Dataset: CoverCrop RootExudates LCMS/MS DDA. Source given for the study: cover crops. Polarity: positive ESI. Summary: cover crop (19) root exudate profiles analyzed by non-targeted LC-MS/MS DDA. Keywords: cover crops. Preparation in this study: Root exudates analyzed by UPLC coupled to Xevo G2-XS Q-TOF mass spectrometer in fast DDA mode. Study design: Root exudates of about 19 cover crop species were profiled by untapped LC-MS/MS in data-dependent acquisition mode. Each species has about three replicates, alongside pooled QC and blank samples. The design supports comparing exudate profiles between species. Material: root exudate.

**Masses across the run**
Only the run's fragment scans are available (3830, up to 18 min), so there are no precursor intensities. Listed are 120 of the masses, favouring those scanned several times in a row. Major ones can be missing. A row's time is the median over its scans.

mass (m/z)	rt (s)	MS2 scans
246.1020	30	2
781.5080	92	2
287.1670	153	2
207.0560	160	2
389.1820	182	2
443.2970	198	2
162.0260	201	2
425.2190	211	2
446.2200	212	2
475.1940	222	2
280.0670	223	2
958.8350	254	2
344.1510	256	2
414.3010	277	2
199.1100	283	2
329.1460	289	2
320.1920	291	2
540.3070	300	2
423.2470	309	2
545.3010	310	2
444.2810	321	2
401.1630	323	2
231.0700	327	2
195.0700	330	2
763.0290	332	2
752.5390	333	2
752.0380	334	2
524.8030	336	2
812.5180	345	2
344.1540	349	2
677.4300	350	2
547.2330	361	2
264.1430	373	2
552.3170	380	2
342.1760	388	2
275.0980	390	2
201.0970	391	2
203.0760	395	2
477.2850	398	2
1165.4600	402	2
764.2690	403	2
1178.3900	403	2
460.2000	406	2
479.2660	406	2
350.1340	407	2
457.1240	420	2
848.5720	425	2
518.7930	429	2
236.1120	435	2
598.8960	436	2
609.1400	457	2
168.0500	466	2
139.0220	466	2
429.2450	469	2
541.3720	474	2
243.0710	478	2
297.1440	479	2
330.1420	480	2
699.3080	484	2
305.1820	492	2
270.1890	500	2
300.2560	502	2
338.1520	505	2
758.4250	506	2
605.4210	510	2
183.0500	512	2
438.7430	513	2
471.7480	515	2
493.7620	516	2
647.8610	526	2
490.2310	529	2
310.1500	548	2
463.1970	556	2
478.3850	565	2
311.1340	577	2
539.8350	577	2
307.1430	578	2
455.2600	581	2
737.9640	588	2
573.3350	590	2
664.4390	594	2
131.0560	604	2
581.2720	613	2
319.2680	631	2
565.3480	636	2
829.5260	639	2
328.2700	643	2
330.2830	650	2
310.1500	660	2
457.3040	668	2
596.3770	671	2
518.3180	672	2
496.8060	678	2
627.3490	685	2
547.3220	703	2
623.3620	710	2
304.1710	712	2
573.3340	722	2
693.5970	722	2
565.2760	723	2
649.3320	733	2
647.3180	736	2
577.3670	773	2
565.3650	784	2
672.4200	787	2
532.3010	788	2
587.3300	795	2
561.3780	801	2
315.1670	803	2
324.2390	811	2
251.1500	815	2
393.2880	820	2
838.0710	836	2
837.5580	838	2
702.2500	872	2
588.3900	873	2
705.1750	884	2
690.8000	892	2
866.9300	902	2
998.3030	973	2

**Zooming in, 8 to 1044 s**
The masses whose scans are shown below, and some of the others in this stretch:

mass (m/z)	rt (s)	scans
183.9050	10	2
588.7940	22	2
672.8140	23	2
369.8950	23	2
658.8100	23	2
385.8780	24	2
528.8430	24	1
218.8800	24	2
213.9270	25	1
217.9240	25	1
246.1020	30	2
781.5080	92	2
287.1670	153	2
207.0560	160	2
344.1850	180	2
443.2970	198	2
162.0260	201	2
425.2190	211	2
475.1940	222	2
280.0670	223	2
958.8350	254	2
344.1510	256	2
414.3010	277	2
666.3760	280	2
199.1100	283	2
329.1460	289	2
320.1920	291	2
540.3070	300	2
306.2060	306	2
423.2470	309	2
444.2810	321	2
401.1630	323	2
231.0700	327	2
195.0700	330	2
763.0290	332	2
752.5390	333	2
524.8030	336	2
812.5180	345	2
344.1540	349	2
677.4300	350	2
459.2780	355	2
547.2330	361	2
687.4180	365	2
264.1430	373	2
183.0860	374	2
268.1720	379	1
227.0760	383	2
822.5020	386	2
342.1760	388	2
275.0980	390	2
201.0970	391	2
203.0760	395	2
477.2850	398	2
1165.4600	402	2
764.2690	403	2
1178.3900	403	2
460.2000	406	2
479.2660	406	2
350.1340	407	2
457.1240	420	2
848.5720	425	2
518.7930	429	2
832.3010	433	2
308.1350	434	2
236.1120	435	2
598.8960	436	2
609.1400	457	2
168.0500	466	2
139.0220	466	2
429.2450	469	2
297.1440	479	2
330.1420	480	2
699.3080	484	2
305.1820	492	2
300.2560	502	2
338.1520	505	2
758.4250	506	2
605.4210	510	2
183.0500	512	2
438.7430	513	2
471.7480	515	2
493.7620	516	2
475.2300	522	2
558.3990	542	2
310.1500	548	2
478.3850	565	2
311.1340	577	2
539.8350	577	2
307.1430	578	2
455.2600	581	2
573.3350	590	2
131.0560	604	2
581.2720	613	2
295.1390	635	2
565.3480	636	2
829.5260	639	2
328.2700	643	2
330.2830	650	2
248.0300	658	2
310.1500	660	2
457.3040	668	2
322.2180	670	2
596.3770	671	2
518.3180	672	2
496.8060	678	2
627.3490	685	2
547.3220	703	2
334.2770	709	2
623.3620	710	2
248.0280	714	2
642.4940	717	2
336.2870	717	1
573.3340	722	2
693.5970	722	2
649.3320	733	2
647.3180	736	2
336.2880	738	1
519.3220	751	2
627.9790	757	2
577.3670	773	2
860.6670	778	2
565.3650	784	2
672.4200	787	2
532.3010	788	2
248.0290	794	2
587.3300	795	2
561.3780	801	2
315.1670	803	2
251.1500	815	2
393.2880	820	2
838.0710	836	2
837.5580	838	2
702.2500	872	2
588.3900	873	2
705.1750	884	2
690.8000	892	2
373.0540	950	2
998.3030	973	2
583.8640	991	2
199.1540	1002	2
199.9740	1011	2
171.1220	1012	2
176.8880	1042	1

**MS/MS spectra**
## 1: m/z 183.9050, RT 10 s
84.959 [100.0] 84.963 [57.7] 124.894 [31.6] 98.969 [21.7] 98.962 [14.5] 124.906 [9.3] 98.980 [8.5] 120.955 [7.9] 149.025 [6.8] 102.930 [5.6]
Likely inorganic or metal-containing ion. A better scan would help confirm this. Estimated probability 0.68.

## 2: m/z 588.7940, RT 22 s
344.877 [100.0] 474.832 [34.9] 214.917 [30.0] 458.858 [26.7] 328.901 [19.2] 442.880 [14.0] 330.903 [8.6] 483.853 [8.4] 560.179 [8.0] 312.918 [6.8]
Likely inorganic or metal-containing ion. Estimated probability 0.65.

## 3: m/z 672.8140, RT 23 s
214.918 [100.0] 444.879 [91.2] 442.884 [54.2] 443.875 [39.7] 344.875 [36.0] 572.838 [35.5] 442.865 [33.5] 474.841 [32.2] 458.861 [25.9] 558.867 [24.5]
Likely inorganic or metal-containing ion. Estimated probability 0.65.

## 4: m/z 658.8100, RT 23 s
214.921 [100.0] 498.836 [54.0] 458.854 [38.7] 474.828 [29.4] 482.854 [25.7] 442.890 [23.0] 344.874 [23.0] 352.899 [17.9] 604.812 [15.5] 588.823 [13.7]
Likely inorganic or metal-containing ion. Estimated probability 0.65.

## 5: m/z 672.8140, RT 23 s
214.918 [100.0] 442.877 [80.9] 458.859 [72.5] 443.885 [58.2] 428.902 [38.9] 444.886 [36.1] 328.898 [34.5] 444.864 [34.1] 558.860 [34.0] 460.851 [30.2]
Likely inorganic or metal-containing ion. Estimated probability 0.65.

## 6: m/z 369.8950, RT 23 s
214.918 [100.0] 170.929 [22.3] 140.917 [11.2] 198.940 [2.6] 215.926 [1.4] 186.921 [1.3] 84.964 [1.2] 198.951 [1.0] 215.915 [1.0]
Likely inorganic or metal-containing ion. Estimated probability 0.80.

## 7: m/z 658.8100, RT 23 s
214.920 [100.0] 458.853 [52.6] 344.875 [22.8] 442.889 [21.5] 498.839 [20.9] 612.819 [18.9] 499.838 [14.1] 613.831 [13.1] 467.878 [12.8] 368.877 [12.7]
Likely inorganic or metal-containing ion. Estimated probability 0.65.

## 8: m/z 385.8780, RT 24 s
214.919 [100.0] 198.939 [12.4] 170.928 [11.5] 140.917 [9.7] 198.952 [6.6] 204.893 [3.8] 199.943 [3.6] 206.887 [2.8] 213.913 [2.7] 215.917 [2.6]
Likely inorganic or metal-containing ion. Estimated probability 0.65.

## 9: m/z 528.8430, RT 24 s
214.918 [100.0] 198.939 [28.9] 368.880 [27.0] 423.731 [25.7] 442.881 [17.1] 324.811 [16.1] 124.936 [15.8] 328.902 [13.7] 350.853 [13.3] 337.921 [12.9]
Likely inorganic or metal-containing ion. Estimated probability 0.65.

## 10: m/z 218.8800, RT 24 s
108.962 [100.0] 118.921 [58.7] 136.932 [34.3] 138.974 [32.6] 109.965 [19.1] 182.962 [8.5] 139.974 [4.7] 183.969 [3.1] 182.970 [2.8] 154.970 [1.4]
Likely inorganic or metal-containing ion. Estimated probability 0.80.

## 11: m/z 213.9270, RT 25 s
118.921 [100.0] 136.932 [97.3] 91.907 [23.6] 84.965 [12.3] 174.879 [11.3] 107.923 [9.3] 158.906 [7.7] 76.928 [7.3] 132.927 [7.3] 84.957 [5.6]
Likely inorganic or metal-containing ion. Estimated probability 0.65.

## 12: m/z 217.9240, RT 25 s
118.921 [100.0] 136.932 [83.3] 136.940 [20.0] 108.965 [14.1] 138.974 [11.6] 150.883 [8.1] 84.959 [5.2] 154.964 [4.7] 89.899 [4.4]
Likely inorganic or metal-containing ion. Estimated probability 0.65.

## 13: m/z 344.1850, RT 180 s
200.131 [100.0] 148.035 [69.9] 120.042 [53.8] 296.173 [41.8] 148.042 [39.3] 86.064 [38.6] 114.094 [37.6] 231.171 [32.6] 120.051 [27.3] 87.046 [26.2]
Tentative composition C20H26NO4+. A better scan would help confirm this. Some main peaks are unassigned, so the spectrum may be mixed.

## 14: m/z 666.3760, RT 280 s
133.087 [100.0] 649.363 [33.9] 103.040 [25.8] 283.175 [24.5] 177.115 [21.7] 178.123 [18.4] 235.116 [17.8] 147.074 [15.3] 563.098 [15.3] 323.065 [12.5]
Tentative composition C31H56NO14+. This spectrum alone may not be enough to confirm it. Estimated probability 0.64.
Peaks:
- 103.040 C4H7O3+
- 133.087 C6H13O3+
- 178.123 C11H16NO+
- 235.116 C10H19O6+
- 283.175 C12H27O7+

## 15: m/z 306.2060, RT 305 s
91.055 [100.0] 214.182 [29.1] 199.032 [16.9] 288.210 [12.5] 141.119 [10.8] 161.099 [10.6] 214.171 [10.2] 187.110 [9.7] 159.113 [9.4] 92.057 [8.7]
Tentative composition C18H28NO3+. Another ion of the same compound would help confirm this. Estimated probability 0.55.
Peaks:
- 91.055 C7H7+
- 214.182 C12H24NO2+ loss of C6H4O

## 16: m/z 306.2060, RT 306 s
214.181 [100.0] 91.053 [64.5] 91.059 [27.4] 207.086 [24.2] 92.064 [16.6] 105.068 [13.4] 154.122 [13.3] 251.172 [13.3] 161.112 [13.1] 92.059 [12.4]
Tentative composition C18H28NO3+. Another ion of the same compound would help confirm this. Estimated probability 0.50.
Peaks:
- 91.053 C7H7+
- 105.068 C8H9+
- 154.122 C9H16NO+ loss of C9H12O2
- 214.181 C12H24NO2+ loss of C6H4O

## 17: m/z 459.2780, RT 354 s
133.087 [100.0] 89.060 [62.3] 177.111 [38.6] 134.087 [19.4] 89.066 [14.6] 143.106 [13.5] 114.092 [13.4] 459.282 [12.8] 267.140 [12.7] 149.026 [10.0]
[M+H]+ of C20H42O11, probably decaethylene glycol, OCCOCCOCCOCCOCCOCCOCCOCCOCCOCCO. Estimated probability 0.83. Class: Organooxygen compounds.
Candidates for C20H42O11 [M+H]+, with the chance of each:
- decaethylene glycol, OCCOCCOCCOCCOCCOCCOCCOCCOCCOCCO (0.83)
- other (0.17)
Peaks:
- 89.060 C4H9O2+ (*CCOCCO)
- 133.087 C6H13O3+ (*CCOCCOCCO)
- 143.106 C8H15O2+
- 177.111 C8H17O4+ (*CCOCCOCCOCCO)
- 459.282 precursor

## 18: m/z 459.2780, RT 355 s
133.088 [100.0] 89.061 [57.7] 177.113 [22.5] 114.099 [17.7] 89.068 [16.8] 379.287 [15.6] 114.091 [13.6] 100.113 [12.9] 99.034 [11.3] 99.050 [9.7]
Tentative composition C20H43O11+. Some main peaks are unassigned, so the spectrum may be mixed.

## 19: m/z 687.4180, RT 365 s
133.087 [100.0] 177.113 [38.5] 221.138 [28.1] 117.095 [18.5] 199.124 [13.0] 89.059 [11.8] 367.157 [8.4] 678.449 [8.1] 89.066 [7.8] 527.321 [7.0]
[M+H-2H2O]+ of C32H66O17; a weak lead is HO-PEG16-OH, OCCOCCOCCOCCOCCOCCOCCOCCOCCOCCOCCOCCOCCOCCOCCOCCO or something close to it. Estimated probability 0.50.
Candidates for C32H66O17 [M+H-2H2O]+, with the chance of each:
- HO-PEG16-OH, OCCOCCOCCOCCOCCOCCOCCOCCOCCOCCOCCOCCOCCOCCOCCOCCO (0.20)
- other (0.80)
Peaks:
- 89.059 C4H9O2+
- 133.087 C6H13O3+
- 177.113 C8H17O4+
- 221.138 C10H21O5+

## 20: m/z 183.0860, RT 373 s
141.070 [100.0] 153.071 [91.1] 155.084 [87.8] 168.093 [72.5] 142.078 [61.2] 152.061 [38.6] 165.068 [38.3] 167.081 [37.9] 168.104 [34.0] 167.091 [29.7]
Tentative composition C6H15O6+. Some main peaks are unassigned, so the spectrum may be mixed.

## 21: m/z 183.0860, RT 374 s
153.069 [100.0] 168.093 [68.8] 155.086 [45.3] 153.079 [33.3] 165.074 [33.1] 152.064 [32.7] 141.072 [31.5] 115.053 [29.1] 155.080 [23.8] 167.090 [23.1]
Tentative composition C6H15O6+. Some main peaks are unassigned, so the spectrum may be mixed.

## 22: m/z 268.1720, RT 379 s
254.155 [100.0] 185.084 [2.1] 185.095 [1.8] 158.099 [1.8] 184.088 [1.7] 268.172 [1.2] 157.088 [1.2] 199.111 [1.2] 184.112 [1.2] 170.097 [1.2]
Tentative composition C18H22NO+. Estimated probability 0.52.
Peaks:
- 254.155 C17H20NO+ loss of CH2
- 268.172 precursor

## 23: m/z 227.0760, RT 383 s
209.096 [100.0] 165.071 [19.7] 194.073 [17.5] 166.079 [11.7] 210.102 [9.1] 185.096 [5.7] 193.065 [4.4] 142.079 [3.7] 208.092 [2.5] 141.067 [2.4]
Likely calcium adduct ion: CaC13H15O+. Estimated probability 0.52.

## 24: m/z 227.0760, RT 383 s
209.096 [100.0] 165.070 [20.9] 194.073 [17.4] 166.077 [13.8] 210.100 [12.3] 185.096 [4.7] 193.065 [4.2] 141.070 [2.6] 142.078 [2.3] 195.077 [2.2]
Likely calcium adduct ion: CaC13H15O+. Estimated probability 0.52.

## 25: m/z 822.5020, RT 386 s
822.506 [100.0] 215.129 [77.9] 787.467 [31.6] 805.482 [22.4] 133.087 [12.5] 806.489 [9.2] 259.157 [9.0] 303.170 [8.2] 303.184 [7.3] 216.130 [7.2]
Ion C37H76NO18+, likely [M+NH4]+ of C37H72O18; structure open. Estimated probability 0.87.
Candidates for C37H72O18 [M+NH4]+, with the chance of each:
- O=C(O)CCCCCCCC(=O)OCCOCCOCCOCCOCCOCCOCCOCCOCCOCCOCCOCCOCCOCCO (in silico) (0.19)
- other (0.81)
Peaks:
- 133.087 C6H13O3+
- 215.129 C11H19O4+
- 787.467 C37H71O17+ loss of H2O + NH3
- 805.482 C37H73O18+ loss of NH3
- 822.506 precursor

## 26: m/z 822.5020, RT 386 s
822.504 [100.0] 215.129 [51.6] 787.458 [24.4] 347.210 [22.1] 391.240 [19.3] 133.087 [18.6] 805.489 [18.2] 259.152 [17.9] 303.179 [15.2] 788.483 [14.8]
The ion is C37H76NO18+. A better scan would help confirm this. Estimated probability 0.91.
Peaks:
- 133.087 C6H13O3+
- 215.129 C11H19O4+
- 259.152 C13H23O5+
- 303.179 C15H27O6+
- 391.240 C30H31+
- 822.504 precursor

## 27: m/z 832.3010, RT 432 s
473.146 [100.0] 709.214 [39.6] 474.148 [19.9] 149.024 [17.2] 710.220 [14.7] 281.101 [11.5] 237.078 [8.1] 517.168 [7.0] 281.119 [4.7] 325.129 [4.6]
Tentative composition C40H50NO18+. Estimated probability 0.82.
Peaks:
- 149.024 C8H5O3+
- 281.101 C14H17O6+
- 281.119 C18H17O3+
- 325.129 C16H21O7+
- 517.168 C26H29O11+

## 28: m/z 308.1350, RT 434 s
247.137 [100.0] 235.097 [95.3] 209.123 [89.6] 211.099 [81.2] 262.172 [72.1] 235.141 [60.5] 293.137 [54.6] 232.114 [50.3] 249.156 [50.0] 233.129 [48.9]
Tentative composition C12H22NO8+. This spectrum alone may not be enough to confirm it. Some main peaks are unassigned, so the spectrum may be mixed.

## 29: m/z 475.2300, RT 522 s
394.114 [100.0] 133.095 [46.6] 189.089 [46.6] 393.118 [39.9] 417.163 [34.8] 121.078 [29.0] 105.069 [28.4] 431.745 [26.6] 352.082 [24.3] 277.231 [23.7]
Tentative composition C24H36NaO8+.

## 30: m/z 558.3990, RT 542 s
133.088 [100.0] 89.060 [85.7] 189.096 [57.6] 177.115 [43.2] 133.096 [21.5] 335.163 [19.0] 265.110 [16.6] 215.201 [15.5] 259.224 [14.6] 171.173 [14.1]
Tentative composition C30H56NO8+. A better scan would help confirm this. Estimated probability 0.75.
Peaks:
- 171.173 C11H23O+
- 215.201 C13H27O2+

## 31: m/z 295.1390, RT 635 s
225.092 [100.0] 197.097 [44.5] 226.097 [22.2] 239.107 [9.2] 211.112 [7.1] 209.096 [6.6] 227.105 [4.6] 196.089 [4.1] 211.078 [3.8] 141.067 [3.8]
Likely calcium adduct ion: CaC11H27O6+. Estimated probability 0.52.

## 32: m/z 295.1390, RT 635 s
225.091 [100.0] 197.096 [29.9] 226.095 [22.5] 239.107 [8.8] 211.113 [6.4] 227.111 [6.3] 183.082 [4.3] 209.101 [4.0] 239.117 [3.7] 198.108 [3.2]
Likely calcium adduct ion: CaC11H27O6+. Estimated probability 0.52.

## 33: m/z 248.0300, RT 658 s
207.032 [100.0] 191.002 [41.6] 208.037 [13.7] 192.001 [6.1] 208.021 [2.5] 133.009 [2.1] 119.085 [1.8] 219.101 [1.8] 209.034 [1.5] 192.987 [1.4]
Likely siloxane background ion. Estimated probability 0.95.

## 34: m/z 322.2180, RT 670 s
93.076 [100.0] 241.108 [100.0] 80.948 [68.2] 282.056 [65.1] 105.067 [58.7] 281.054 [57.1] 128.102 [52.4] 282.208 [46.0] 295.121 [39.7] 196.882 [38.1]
Likely siloxane background ion. A better scan would help confirm this. Estimated probability 0.93.

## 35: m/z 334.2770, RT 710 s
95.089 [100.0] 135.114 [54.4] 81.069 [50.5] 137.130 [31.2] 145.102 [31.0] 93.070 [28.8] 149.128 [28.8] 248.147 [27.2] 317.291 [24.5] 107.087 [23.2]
Tentative composition C21H36NO2+. A better scan would help confirm this.

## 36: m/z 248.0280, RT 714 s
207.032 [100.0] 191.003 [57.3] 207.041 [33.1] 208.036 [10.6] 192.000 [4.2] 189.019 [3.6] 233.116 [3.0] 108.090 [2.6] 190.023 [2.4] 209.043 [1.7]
Likely siloxane background ion. Estimated probability 0.95.

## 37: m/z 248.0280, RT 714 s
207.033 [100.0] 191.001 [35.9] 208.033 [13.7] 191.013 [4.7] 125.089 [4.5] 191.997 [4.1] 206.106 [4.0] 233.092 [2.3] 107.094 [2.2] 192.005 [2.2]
Likely siloxane background ion. Estimated probability 0.95.

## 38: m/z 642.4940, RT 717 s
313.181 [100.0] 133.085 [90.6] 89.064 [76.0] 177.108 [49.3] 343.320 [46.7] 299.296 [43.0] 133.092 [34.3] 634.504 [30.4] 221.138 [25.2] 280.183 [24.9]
Tentative composition C36H68NO8+. Estimated probability 0.60.
Peaks:
- 299.296 C19H39O2+
- 313.181 C20H25O3+
- 343.320 C21H43O3+

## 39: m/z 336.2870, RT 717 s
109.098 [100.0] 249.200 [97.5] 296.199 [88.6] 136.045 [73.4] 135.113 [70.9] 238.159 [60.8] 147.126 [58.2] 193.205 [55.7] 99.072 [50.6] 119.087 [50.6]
Tentative composition C21H38NO2+. A better scan would help confirm this.

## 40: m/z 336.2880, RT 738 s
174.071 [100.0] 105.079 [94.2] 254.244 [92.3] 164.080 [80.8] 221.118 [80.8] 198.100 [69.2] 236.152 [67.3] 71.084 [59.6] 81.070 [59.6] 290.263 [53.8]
Tentative composition C21H38NO2+. A better scan would help confirm this.

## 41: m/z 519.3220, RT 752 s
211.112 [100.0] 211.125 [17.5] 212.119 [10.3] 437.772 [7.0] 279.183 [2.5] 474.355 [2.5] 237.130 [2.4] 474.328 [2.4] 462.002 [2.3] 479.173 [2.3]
Tentative composition C32H43N2O4+. Estimated probability 0.58.
Peaks:
- 211.112 C15H15O+
- 211.125 C14H15N2+

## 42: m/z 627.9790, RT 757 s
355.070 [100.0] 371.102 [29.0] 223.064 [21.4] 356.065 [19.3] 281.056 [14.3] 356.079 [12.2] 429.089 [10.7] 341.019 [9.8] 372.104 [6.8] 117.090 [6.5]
Likely siloxane background ion. Estimated probability 0.95.

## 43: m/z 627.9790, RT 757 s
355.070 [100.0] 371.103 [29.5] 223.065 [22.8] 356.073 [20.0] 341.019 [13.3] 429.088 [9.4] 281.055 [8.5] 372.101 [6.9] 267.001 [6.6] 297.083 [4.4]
Likely siloxane background ion. Estimated probability 0.95.

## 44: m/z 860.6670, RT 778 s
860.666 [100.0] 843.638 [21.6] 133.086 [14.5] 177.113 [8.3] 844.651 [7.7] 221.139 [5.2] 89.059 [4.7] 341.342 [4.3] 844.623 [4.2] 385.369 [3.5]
Ion C44H94NO14+, likely [M+NH4]+ of C44H90O14; structure open. Estimated probability 0.70.
Candidates for C44H90O14 [M+NH4]+, with the chance of each:
- CCCCCCCCCCCCCCCCCCOCCOCCOCCOCCOCCOCCOCCOCCOCCOCCOCCOCCOCCO (0.33)
- other (0.67)
Peaks:
- 89.059 C4H9O2+
- 133.086 C6H13O3+
- 177.113 C8H17O4+
- 221.139 C10H21O5+
- 341.342 C22H45O2+
- 385.369 C24H49O3+
- 843.638 C44H91O14+ loss of NH3
- 860.666 precursor

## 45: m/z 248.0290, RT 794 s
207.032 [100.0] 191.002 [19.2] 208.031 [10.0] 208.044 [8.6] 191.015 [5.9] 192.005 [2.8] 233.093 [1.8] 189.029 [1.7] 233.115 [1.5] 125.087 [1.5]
Likely siloxane background ion. Estimated probability 0.95.

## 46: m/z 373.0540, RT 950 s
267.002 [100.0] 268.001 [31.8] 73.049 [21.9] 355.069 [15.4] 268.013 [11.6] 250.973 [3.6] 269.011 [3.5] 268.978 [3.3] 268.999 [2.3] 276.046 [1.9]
Likely siloxane background ion. Estimated probability 0.95.

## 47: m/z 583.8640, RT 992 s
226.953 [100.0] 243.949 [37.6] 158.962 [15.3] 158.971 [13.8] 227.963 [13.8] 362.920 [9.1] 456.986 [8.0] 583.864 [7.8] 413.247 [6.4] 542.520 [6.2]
Likely inorganic or metal-containing ion. Estimated probability 0.65.

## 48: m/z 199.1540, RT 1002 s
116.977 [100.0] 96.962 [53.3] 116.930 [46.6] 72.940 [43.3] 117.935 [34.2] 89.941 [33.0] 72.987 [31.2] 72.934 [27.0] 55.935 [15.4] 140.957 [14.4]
Likely inorganic or metal-containing ion. Estimated probability 0.80.

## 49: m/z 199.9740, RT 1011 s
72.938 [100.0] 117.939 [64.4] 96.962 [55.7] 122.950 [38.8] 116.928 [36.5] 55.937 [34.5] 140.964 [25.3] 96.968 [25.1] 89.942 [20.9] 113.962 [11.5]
Likely inorganic or metal-containing ion. Estimated probability 0.80.

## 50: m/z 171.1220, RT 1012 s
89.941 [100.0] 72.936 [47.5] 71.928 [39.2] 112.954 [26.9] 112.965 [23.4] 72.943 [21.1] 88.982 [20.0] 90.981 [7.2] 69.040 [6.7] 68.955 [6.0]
Likely inorganic or metal-containing ion. Estimated probability 0.80.

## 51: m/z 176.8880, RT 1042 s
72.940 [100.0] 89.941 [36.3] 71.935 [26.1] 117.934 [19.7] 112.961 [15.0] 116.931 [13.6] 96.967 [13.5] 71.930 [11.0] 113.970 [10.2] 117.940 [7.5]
Likely inorganic or metal-containing ion. Estimated probability 0.65.

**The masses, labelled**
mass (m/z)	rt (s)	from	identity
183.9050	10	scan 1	probably an inorganic or metal-containing ion
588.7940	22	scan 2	probably an inorganic or metal-containing ion
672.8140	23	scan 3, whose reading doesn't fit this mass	unknown
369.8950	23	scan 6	probably an inorganic or metal-containing ion
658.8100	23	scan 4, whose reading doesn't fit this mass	unknown
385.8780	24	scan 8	probably an inorganic or metal-containing ion
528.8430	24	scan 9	probably an inorganic or metal-containing ion
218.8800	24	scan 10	probably an inorganic or metal-containing ion
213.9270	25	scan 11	probably an inorganic or metal-containing ion
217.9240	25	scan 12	probably an inorganic or metal-containing ion
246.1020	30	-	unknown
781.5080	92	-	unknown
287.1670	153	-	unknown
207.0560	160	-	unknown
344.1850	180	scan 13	tentatively C20H26NO4+ (the spectrum may be mixed)
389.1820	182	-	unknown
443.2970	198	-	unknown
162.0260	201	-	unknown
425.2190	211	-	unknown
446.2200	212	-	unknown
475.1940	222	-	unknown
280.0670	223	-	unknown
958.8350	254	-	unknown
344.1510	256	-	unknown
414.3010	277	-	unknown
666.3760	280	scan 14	tentatively C31H56NO14+
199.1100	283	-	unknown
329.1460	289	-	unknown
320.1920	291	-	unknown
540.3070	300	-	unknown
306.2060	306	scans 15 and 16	tentatively C18H28NO3+
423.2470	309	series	probably an ethoxylated polymer, in a series with steps of C2H4O
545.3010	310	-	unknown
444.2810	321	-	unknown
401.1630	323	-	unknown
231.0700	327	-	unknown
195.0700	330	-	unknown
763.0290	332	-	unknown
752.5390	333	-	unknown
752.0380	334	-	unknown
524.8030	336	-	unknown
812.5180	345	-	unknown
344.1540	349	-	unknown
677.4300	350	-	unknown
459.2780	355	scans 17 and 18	likely decaethylene glycol, C20H42O11 [M+H]+, usually a lab contaminant
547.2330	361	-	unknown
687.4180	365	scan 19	tentatively HO-PEG16-OH or an isomer, C32H66O17 [M+H-2H2O]+, usually a lab contaminant
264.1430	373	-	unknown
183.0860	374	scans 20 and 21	tentatively C6H15O6+ (the spectrum may be mixed)
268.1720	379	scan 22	tentatively C18H22NO+
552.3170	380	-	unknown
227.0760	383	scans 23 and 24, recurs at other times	probably a calcium adduct ion (perhaps background, or a peak's tail)
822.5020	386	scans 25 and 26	probably C37H72O18 [M+NH4]+
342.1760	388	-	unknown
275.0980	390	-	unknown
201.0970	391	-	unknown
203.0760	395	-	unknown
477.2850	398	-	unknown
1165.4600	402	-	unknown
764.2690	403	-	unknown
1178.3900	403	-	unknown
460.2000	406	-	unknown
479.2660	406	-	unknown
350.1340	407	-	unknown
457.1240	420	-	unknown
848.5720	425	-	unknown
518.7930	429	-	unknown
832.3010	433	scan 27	tentatively C40H50NO18+
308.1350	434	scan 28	tentatively C12H22NO8+ (the spectrum may be mixed)
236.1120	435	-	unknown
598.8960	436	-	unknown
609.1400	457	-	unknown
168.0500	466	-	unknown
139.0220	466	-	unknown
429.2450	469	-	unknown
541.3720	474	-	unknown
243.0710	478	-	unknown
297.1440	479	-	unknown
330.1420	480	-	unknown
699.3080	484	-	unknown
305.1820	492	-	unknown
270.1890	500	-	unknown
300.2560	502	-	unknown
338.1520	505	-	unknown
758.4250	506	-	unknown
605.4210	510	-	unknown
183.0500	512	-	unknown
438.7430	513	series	probably an ethoxylated polymer, in a series with steps of C2H4O
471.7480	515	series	probably an ethoxylated polymer, in a series with steps of C2H4O
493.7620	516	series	probably an ethoxylated polymer, in a series with steps of C2H4O
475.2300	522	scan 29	tentatively C24H36NaO8+
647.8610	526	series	probably an ethoxylated polymer, in a series with steps of C2H4O
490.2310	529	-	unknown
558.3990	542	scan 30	tentatively C30H56NO8+
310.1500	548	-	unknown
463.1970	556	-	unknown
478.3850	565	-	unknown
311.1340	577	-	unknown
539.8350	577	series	probably an ethoxylated polymer, in a series with steps of C2H4O
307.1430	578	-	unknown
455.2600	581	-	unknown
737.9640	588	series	probably an ethoxylated polymer, in a series with steps of C2H4O
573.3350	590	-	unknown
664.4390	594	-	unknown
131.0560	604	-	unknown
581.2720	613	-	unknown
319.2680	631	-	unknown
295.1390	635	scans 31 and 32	probably a calcium adduct ion
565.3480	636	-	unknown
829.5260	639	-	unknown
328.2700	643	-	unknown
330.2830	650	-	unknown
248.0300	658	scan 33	probably a siloxane background ion
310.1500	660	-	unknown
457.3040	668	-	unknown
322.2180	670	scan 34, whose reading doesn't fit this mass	unknown
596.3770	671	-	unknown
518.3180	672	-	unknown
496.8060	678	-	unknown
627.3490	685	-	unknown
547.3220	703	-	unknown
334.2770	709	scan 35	tentatively C21H36NO2+
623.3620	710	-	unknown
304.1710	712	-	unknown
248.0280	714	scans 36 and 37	probably a siloxane background ion
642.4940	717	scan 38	tentatively C36H68NO8+
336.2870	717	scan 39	tentatively C21H38NO2+
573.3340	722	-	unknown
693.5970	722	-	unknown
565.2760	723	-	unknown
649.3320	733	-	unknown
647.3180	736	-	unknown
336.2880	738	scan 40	tentatively C21H38NO2+
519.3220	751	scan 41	tentatively C32H43N2O4+
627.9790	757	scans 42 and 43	probably a siloxane background ion
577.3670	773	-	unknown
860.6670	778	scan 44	probably C44H90O14 [M+NH4]+
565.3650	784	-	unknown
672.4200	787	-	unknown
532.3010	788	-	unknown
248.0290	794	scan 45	probably a siloxane background ion
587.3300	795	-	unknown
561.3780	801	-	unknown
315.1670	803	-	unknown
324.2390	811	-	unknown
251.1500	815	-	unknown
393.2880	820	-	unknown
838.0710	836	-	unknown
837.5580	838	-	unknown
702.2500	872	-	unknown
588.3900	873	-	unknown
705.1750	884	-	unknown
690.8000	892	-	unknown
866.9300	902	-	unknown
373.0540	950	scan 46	probably a siloxane background ion
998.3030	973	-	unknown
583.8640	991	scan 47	probably an inorganic or metal-containing ion
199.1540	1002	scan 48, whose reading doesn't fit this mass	unknown
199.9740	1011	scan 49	probably an inorganic or metal-containing ion
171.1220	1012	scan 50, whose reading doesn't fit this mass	unknown
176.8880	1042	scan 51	probably an inorganic or metal-containing ion